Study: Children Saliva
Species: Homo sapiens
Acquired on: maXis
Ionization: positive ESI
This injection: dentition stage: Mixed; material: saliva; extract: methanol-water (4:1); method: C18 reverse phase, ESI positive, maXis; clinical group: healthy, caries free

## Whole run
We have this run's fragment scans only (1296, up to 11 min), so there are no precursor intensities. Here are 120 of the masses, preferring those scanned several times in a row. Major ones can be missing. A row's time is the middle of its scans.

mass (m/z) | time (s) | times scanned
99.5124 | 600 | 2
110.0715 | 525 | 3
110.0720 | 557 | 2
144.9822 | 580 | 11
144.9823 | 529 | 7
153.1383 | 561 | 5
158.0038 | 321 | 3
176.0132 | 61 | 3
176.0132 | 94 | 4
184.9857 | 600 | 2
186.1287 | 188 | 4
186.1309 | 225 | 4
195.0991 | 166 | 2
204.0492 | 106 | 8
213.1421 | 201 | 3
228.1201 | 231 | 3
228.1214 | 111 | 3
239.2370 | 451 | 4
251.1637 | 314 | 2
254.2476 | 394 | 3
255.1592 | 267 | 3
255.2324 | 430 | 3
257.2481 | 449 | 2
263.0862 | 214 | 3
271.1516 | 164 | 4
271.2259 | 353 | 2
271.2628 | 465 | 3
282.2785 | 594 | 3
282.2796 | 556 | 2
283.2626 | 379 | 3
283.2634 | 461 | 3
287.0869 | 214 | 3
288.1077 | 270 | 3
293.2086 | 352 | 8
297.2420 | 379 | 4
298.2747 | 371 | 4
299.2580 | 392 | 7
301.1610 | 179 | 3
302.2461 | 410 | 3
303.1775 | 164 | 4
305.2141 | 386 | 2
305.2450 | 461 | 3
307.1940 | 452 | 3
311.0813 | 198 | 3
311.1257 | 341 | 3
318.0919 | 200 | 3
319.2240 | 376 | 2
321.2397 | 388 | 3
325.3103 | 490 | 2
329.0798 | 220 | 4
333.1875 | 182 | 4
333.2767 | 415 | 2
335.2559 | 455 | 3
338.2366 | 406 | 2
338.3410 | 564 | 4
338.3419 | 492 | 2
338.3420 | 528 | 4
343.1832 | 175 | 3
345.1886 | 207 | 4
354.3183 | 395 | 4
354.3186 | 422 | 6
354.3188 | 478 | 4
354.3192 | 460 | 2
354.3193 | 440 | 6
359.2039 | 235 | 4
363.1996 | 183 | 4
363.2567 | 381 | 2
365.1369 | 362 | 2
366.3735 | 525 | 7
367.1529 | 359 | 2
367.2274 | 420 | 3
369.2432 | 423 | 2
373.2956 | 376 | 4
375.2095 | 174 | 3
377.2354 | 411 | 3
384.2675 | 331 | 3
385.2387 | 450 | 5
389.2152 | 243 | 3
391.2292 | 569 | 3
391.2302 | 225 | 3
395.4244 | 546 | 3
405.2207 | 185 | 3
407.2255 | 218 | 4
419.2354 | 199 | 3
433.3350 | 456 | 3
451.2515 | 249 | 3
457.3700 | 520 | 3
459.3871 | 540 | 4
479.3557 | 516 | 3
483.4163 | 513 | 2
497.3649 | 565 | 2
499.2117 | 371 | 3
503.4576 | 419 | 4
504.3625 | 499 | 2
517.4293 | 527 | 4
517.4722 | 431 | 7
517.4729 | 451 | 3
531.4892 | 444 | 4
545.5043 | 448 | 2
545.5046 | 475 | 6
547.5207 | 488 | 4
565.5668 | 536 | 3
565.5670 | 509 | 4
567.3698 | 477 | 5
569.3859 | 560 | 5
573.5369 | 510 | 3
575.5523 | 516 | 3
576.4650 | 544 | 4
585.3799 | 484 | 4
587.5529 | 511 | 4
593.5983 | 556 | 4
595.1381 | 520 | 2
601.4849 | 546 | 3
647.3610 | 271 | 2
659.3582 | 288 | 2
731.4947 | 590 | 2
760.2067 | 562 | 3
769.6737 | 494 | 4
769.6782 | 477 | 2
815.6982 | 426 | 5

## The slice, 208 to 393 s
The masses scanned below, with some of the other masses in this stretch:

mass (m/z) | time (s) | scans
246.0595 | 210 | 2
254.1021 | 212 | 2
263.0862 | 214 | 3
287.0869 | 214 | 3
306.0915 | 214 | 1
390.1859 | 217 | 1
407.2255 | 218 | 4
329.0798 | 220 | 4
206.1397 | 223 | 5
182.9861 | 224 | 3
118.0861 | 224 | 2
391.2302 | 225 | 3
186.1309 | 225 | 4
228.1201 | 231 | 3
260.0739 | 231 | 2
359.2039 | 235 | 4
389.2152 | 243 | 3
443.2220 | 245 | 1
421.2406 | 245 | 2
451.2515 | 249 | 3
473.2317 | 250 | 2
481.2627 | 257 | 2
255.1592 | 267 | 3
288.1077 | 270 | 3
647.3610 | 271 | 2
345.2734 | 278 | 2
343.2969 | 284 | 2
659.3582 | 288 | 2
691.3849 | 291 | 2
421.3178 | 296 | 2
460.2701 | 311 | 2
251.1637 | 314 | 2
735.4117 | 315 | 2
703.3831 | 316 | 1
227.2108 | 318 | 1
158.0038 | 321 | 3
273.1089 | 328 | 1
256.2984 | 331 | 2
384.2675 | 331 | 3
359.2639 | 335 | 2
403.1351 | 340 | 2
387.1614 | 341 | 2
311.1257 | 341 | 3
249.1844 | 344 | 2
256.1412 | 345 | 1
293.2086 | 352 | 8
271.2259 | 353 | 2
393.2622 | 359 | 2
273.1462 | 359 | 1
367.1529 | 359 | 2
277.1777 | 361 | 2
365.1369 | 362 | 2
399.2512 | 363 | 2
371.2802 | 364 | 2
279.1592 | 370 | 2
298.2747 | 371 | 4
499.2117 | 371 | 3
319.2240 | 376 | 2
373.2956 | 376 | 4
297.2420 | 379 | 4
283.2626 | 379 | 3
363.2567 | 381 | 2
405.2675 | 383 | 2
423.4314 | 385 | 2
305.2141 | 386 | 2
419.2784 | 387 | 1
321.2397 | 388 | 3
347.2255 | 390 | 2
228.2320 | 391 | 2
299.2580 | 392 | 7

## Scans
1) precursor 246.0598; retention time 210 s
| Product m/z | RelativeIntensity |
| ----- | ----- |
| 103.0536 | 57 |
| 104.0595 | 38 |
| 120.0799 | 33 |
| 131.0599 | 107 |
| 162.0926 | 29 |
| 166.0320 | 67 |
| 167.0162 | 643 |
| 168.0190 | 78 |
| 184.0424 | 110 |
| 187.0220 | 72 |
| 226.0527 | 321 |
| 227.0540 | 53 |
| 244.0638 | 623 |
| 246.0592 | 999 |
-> Likely 4-(2-acetamidoethyl)benzenesulfonyl fluoride, CC(=O)NCCc1ccc(S(=O)(=O)F)cc1 (C10H12FNO3S, [M+H]+). (p = 0.72).
Peak formulas, by exact mass:
- 246.0592 C10H13FNO3S+ (precursor)
- 226.0527 C10H12NO3S+ loss of HF
- 187.0220 C8H8FO2S+ from *CCc1ccc(S(=O)(=O)F)cc1
- 120.0799 C8H10N+ loss of C2H3FO3S
- 103.0536 C8H7+ loss of C2H6FNO3S
Possible structures for C10H12FNO3S [M+H]+ (probability):
- 0.72 4-(2-acetamidoethyl)benzenesulfonyl fluoride, CC(=O)NCCc1ccc(S(=O)(=O)F)cc1
- 0.28 other

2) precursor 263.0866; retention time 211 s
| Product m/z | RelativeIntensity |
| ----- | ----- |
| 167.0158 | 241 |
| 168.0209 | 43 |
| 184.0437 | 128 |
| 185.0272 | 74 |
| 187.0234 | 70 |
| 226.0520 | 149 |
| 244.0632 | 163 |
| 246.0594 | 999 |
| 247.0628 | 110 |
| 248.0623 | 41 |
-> Comes out with scan 1, and together they fit one molecule, C10H12FNO3S, as [M+H]+ there and [M+NH4]+ here. Likely 4-(2-acetamidoethyl)benzenesulfonyl fluoride, CC(=O)NCCc1ccc(S(=O)(=O)F)cc1 (C10H12FNO3S, [M+NH4]+). (p = 0.74).
Peak formulas, by exact mass:
- 246.0594 C10H13FNO3S+ loss of NH3
- 187.0234 C8H8FO2S+ from *CCc1ccc(S(=O)(=O)F)cc1
- 185.0272 C8H9O3S+ loss of C2H7FN2
- 167.0158 C8H7O2S+
Possible structures for C10H12FNO3S [M+NH4]+ (probability):
- 0.74 4-(2-acetamidoethyl)benzenesulfonyl fluoride, CC(=O)NCCc1ccc(S(=O)(=O)F)cc1
- 0.26 other

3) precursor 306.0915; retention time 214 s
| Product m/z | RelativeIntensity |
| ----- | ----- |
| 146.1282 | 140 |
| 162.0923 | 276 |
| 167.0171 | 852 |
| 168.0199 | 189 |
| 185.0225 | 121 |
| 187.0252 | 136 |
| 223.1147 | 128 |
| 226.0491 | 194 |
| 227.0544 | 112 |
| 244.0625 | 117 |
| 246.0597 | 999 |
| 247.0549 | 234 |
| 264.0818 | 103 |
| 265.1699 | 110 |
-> Mass differences fit C2H2O to 264.0818. Candidate ion formulas, none certain: C14H16N3O3S+ 0.80. The first would be C14H15N3O3S as [M+H]+. Under C14H16N3O3S+: fragment formulas: 247.0549 C12H11N2O2S+, 246.0597 C13H12NO2S+, 226.0491 C13H8NO3+, 167.0171 C8H7O2S+, 162.0923 C10H12NO+. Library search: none.

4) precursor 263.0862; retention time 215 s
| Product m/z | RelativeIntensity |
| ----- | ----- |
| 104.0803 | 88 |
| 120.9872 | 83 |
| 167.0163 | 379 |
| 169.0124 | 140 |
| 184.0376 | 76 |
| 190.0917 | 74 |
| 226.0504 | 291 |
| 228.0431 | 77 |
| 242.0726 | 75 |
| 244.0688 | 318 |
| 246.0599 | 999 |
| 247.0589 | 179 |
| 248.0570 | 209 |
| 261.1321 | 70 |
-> Appears at about the same time as scan 1, and together they fit one molecule, C10H12FNO3S, as [M+H]+ there and [M+NH4]+ here. Likely 4-(2-acetamidoethyl)benzenesulfonyl fluoride, CC(=O)NCCc1ccc(S(=O)(=O)F)cc1 (C10H12FNO3S, [M+NH4]+). (p = 0.71).
Peak formulas, by exact mass:
- 246.0599 C10H13FNO3S+ loss of NH3
- 244.0688 C10H13FN2O2S+•
- 169.0124 C8H6FOS+
- 120.9872 C2H2FN2OS+ loss of C8H14O2
Possible structures for C10H12FNO3S [M+NH4]+ (probability):
- 0.71 4-(2-acetamidoethyl)benzenesulfonyl fluoride, CC(=O)NCCc1ccc(S(=O)(=O)F)cc1
- 0.29 other

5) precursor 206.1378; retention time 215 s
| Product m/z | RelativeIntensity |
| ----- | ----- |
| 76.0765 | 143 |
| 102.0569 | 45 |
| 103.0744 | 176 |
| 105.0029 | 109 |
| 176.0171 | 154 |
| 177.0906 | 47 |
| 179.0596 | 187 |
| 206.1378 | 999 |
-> Tentative composition C9H20NO4+. A better scan would help confirm this.

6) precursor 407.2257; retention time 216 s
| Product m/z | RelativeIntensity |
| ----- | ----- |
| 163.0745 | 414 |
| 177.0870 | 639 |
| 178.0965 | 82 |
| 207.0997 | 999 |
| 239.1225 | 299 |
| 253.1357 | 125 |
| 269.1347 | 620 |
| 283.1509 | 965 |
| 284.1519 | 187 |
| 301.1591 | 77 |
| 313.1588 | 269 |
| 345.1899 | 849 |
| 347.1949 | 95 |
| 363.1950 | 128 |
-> Likely formula C15H30N6O7 ([M+H]+, ion C15H31N6O7+). (p = 0.72).
Peak formulas, by exact mass:
- 283.1509 C10H23N2O7+ loss of C5H8N4
- 269.1347 C9H21N2O7+ loss of C6H10N4
- 239.1225 C8H19N2O6+ loss of C7H12N4O
- 207.0997 C8H11N6O+
- 178.0965 C9H12N3O+
- 163.0745 C10H11O2+
Possible structures for C15H30N6O7 [M+H]+ (probability):
- 0.49 COCOCN(COC)c1nc(N(CO)COC)nc(N(COC)COC)n1
- 0.51 other

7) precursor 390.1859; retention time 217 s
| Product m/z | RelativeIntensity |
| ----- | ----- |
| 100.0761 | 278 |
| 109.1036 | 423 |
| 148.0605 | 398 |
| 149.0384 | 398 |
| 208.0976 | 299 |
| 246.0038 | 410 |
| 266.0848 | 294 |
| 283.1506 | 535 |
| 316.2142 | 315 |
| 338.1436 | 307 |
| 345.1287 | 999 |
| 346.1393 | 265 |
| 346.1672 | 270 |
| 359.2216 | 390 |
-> Mass differences fit C2H7N to 345.1287. Low-mass fragments fit 100.0761 C5H10NO+. Formula: undetermined. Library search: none.

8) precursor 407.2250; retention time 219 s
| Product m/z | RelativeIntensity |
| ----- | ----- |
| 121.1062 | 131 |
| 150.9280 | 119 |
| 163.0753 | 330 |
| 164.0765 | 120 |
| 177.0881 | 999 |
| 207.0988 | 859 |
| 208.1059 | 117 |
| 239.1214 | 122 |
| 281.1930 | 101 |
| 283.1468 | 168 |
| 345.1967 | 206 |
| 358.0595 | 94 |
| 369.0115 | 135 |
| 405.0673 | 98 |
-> Tentative composition C15H31N6O7+. (p = 0.75).
Peak formulas, by exact mass:
- 281.1930 C9H25N6O4+ loss of C6H6O3
- 163.0753 C10H11O2+
Possible structures for C15H30N6O7 [M+H]+ (probability):
- 0.49 COCOCN(COC)c1nc(N(CO)COC)nc(N(COC)COC)n1
- 0.51 other

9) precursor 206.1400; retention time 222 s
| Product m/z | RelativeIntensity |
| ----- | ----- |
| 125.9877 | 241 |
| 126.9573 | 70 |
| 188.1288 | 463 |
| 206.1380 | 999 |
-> Tentative composition C9H20NO4+. A better scan would help confirm this. (p = 0.74).
Peak formulas, by exact mass:
- 206.1380 C9H20NO4+ (precursor)
- 188.1288 C9H18NO3+ loss of H2O
Possible structures for C9H19NO4 [M+H]+ (probability):
- 0.35 Dexpanthenol, CC(C)(CO)C(O)C(=O)NCCCO
- 0.65 other

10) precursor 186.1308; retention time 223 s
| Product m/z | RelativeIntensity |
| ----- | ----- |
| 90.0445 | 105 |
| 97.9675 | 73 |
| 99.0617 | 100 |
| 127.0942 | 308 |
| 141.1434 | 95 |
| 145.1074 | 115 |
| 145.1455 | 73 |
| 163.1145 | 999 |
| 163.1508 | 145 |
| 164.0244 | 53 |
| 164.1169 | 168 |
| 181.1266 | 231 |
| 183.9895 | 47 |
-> Formula: undetermined. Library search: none.

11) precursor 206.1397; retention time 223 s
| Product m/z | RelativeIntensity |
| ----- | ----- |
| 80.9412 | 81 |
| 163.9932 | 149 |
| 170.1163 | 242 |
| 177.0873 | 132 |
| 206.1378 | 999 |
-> The ion is C9H20NO4+. A better scan would help confirm this.

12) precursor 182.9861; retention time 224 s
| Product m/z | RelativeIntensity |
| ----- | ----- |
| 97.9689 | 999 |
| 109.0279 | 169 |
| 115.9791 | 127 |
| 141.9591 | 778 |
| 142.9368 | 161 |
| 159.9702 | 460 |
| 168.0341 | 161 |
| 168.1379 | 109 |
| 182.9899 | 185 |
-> Reads as iron adduct ion (FeC5H7N2O2+). (p = 0.70)

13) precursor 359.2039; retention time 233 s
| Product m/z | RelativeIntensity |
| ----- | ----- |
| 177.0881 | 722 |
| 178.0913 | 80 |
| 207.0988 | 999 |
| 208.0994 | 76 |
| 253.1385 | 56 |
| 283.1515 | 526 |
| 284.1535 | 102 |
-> The ion is C14H27N6O5+. (p = 0.97).
Peak formulas, by exact mass:
- 283.1515 C11H19N6O3+ loss of C3H8O2
- 207.0988 C7H15N2O5+ loss of C7H12N4

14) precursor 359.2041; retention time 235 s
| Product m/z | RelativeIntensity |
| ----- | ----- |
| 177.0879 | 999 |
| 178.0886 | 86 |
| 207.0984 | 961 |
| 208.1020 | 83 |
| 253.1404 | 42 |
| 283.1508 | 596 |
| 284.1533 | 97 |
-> The ion is C14H27N6O5+. (p = 0.97).
Peak formulas, by exact mass:
- 283.1508 C11H19N6O3+ loss of C3H8O2
- 253.1404 C10H17N6O2+ loss of C4H10O3
- 207.0984 C7H15N2O5+ loss of C7H12N4

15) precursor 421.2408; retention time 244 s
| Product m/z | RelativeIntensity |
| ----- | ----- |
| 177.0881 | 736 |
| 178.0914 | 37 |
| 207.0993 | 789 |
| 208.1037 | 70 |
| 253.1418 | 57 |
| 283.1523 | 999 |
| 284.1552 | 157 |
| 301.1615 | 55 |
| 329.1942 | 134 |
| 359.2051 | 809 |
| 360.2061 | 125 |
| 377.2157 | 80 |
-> Likely COCOCN(COC)c1nc(N(COC)COC)nc(N(COC)COC)n1 (C16H32N6O7, [M+H]+). (p = 0.74).
Peak formulas, by exact mass:
- 377.2157 C14H29N6O6+ loss of C2H4O
- 301.1615 C11H21N6O4+ loss of C5H12O3
- 207.0993 C8H11N6O+
Possible structures for C16H32N6O7 [M+H]+ (probability):
- 0.74 COCOCN(COC)c1nc(N(COC)COC)nc(N(COC)COC)n1
- 0.26 other

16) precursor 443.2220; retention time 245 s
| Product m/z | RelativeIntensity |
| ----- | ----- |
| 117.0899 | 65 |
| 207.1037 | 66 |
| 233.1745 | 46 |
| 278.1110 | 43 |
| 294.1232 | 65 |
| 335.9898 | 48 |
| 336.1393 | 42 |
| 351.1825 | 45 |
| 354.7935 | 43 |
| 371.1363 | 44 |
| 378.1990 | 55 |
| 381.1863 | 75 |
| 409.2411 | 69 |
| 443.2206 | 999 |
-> Appears at about the same time as scan 15, and the two masses fit one molecule, C16H32N6O7, as [M+H]+ there and [M+Na]+ here. That would make the ion C16H32N6NaO7+.

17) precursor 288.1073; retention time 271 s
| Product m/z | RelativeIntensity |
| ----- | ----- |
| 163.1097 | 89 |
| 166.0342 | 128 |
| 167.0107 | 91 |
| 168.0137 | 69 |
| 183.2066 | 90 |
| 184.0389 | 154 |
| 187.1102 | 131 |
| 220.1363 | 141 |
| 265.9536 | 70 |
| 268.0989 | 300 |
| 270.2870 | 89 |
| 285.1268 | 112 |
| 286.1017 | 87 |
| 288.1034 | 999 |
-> Formula: undetermined. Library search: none.

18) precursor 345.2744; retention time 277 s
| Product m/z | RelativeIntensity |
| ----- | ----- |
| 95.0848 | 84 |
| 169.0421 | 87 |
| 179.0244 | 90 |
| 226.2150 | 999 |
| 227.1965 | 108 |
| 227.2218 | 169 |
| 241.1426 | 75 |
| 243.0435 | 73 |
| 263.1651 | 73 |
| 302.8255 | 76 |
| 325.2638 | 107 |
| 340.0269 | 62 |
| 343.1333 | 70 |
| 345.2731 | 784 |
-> Low-mass fragments fit 95.0848 C7H11+. Candidate ion formulas, none certain: C18H37N2O4+ 0.16. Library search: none.

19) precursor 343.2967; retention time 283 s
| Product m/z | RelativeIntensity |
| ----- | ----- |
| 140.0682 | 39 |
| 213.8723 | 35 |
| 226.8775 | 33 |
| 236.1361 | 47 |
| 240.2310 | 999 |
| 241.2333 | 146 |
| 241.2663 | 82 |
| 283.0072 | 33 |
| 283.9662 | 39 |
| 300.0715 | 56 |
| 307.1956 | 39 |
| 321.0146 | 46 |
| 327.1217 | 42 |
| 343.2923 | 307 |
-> The ion is C19H39N2O3+. (p = 0.95).
Peak formulas, by exact mass:
- 343.2923 C19H39N2O3+ (precursor)
- 240.2310 C15H30NO+ loss of C4H9NO2

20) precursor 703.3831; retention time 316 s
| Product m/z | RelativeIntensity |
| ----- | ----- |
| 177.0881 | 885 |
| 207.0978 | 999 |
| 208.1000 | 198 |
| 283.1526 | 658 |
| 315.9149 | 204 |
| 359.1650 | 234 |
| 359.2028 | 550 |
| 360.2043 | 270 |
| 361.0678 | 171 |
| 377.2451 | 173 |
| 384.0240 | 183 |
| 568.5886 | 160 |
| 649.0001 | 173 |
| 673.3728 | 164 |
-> Mass differences fit CH2O to 673.3728. Candidate ion formulas, none certain: C40H56NaO9+ 0.10. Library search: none.

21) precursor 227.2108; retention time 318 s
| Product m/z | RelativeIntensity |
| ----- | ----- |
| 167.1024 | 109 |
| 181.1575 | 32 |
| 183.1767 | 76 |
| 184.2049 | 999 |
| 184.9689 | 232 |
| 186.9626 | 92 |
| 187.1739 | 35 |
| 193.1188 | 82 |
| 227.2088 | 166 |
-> Mass differences fit HNCO to 184.2049. Candidate ion formulas, none certain: C13H27N2O+ 0.17. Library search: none.

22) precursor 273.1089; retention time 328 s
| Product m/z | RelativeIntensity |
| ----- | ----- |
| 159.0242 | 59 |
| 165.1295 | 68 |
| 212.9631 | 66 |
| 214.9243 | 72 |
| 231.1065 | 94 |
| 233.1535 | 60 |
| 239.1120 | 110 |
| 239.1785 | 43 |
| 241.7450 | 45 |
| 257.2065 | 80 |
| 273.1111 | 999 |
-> The ion is C14H18NaO4+. This ion alone may not settle the call.

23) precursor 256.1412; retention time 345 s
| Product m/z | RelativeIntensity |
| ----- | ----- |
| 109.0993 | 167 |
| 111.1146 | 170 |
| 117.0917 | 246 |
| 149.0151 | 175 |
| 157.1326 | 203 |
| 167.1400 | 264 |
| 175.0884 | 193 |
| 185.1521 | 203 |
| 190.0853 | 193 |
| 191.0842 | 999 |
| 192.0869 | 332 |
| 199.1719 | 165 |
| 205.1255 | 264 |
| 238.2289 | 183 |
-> Tentative composition C17H19O2+. What was isolated is the M+1 isotope of that ion.

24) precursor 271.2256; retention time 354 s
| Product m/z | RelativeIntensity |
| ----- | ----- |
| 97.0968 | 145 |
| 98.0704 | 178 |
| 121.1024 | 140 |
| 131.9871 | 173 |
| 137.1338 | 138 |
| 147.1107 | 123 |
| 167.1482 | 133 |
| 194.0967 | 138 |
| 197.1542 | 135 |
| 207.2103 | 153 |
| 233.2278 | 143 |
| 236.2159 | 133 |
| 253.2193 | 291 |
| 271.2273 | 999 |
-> Tentative composition C16H31O3+. A better scan would help confirm this.

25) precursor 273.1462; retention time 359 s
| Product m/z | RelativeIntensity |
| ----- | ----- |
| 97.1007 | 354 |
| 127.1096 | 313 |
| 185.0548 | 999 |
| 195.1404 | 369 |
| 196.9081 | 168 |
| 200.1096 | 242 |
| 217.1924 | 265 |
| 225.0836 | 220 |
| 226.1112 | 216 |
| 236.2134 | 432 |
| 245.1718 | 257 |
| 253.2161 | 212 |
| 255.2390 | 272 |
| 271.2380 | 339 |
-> Tentative composition C15H22NaO3+. This ion alone may not settle the call. Much of the strong signal is not assigned to this ion.

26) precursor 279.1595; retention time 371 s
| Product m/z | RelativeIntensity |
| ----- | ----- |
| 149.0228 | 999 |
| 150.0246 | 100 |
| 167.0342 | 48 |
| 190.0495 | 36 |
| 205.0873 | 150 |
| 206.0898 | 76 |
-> [M+H]+, C16H22O4, c1(C(=O)OCCCC)ccccc1C(=O)OCCCC, Dibutyl phthalate [level 2] The spectrum does not separate it from Diisobutyl phthalate (CC(C)COC(=O)c1ccccc1C(=O)OCC(C)C).
Peak formulas, by exact mass:
- 167.0342 C8H7O4+ loss of C8H16
- 149.0228 C8H5O3+ loss of C8H18O

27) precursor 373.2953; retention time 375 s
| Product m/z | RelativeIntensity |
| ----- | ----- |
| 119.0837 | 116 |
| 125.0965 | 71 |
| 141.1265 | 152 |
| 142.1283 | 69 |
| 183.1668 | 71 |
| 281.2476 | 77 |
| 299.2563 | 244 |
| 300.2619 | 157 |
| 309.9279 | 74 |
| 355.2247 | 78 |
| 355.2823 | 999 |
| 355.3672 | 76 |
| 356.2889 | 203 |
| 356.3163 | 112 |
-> The ion is C21H41O5+. (p = 0.97).
Peak formulas, by exact mass:
- 355.2823 C21H39O4+ loss of H2O
- 299.2563 C18H35O3+ loss of C3H6O2
- 281.2476 C18H33O2+ loss of C3H8O3
- 141.1265 C9H17O+
- 125.0965 C8H13O+

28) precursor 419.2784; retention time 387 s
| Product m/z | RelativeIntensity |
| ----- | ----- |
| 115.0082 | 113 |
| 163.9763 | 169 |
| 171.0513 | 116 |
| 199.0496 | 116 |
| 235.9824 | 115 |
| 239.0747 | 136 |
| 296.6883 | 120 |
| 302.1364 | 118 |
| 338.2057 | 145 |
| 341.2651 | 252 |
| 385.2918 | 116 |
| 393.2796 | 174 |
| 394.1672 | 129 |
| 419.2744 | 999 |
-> Mass differences fit H2S to 385.2918. Formula: undetermined. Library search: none.

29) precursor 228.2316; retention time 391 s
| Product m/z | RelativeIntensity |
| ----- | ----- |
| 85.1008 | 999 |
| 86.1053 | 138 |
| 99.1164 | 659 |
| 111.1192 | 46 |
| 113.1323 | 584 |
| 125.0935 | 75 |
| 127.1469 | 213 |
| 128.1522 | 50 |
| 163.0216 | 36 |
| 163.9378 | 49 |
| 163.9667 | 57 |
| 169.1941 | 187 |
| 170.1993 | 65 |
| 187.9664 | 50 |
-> The ion is C14H30NO+. (p = 1.00).
Peak formulas, by exact mass:
- 169.1941 C12H25+ loss of C2H5NO
- 127.1469 C9H19+ loss of C5H11NO
- 113.1323 C8H17+ loss of C6H13NO
- 99.1164 C7H15+ loss of C7H15NO
- 85.1008 C6H13+ loss of C8H17NO

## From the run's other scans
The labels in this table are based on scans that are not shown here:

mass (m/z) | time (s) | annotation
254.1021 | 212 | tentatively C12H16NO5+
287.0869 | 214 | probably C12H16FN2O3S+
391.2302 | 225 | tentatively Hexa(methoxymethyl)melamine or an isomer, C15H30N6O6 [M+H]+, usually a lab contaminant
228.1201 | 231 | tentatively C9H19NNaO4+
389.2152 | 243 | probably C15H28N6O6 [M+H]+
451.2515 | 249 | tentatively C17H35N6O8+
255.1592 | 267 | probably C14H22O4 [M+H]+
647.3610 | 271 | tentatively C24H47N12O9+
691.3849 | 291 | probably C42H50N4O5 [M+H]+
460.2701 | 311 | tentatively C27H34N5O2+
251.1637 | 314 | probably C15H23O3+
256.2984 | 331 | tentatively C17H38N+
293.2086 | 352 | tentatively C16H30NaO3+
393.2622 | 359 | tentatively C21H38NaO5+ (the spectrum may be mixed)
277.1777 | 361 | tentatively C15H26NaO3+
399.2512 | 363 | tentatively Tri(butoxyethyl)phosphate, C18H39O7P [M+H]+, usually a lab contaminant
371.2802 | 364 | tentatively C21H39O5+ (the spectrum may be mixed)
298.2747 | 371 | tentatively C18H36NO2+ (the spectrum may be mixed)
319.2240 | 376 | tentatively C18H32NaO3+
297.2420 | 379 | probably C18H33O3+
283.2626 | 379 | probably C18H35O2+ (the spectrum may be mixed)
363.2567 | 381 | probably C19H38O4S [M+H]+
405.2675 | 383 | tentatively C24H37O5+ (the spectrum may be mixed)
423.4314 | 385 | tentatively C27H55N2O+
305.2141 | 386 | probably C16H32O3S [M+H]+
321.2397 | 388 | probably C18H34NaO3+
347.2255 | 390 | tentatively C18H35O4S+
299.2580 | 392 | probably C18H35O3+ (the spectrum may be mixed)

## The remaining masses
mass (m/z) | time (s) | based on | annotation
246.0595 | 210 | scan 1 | likely 4-(2-acetamidoethyl)benzenesulfonyl fluoride, C10H12FNO3S [M+H]+
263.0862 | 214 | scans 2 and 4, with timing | probably [M+NH4]+ of the molecule that gives 246.0595 (likely 4-(2-acetamidoethyl)benzenesulfonyl fluoride)
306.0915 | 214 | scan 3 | no label
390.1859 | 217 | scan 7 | no label
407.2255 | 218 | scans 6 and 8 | probably C15H30N6O7 [M+H]+
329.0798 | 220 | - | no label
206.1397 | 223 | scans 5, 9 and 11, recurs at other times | tentatively C9H20NO4+ (perhaps background, or a peak's tail)
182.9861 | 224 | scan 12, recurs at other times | probably an iron adduct ion (perhaps background, or a peak's tail)
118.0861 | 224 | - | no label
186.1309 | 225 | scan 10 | no label
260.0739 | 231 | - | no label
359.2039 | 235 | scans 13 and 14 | C14H27N6O5+
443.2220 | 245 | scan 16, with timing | probably [M+Na]+ of the molecule that gives 421.2406 (likely COCOCN(COC)c1nc(N(COC)COC)nc(N(COC)COC)n1), usually a lab contaminant
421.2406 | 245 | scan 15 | likely COCOCN(COC)c1nc(N(COC)COC)nc(N(COC)COC)n1, C16H32N6O7 [M+H]+, usually a lab contaminant
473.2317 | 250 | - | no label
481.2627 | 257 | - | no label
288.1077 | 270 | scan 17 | no label
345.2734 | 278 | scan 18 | no label
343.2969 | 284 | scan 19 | C19H39N2O3+
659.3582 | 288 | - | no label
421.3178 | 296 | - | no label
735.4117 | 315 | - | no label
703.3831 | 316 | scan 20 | no label
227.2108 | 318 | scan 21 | no label
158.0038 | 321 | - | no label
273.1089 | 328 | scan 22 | probably C14H18NaO4+
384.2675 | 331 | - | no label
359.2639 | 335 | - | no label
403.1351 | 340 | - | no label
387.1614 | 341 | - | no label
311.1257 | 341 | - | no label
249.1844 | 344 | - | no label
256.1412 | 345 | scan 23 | perhaps an isotope peak of C17H19O2+
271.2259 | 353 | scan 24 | tentatively C16H31O3+
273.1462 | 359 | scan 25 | tentatively C15H22NaO3+ (the spectrum may be mixed)
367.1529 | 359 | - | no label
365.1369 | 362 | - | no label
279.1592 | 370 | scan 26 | putatively Dibutyl phthalate or an isomer, C16H22O4 [M+H]+, usually a lab contaminant
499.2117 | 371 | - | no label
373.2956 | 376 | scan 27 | C21H41O5+
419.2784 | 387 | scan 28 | no label
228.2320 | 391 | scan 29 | C14H30NO+

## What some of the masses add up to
- At 210 s, 2 masses probably come from one molecule, likely 4-(2-acetamidoethyl)benzenesulfonyl fluoride (C10H12FNO3S): 246.0595 [M+H]+ and 263.0862 [M+NH4]+.
- At 245 s, 2 masses probably come from one molecule, likely COCOCN(COC)c1nc(N(COC)COC)nc(N(COC)COC)n1 (C16H32N6O7), usually a lab contaminant: 421.2406 [M+H]+ and 443.2220 [M+Na]+.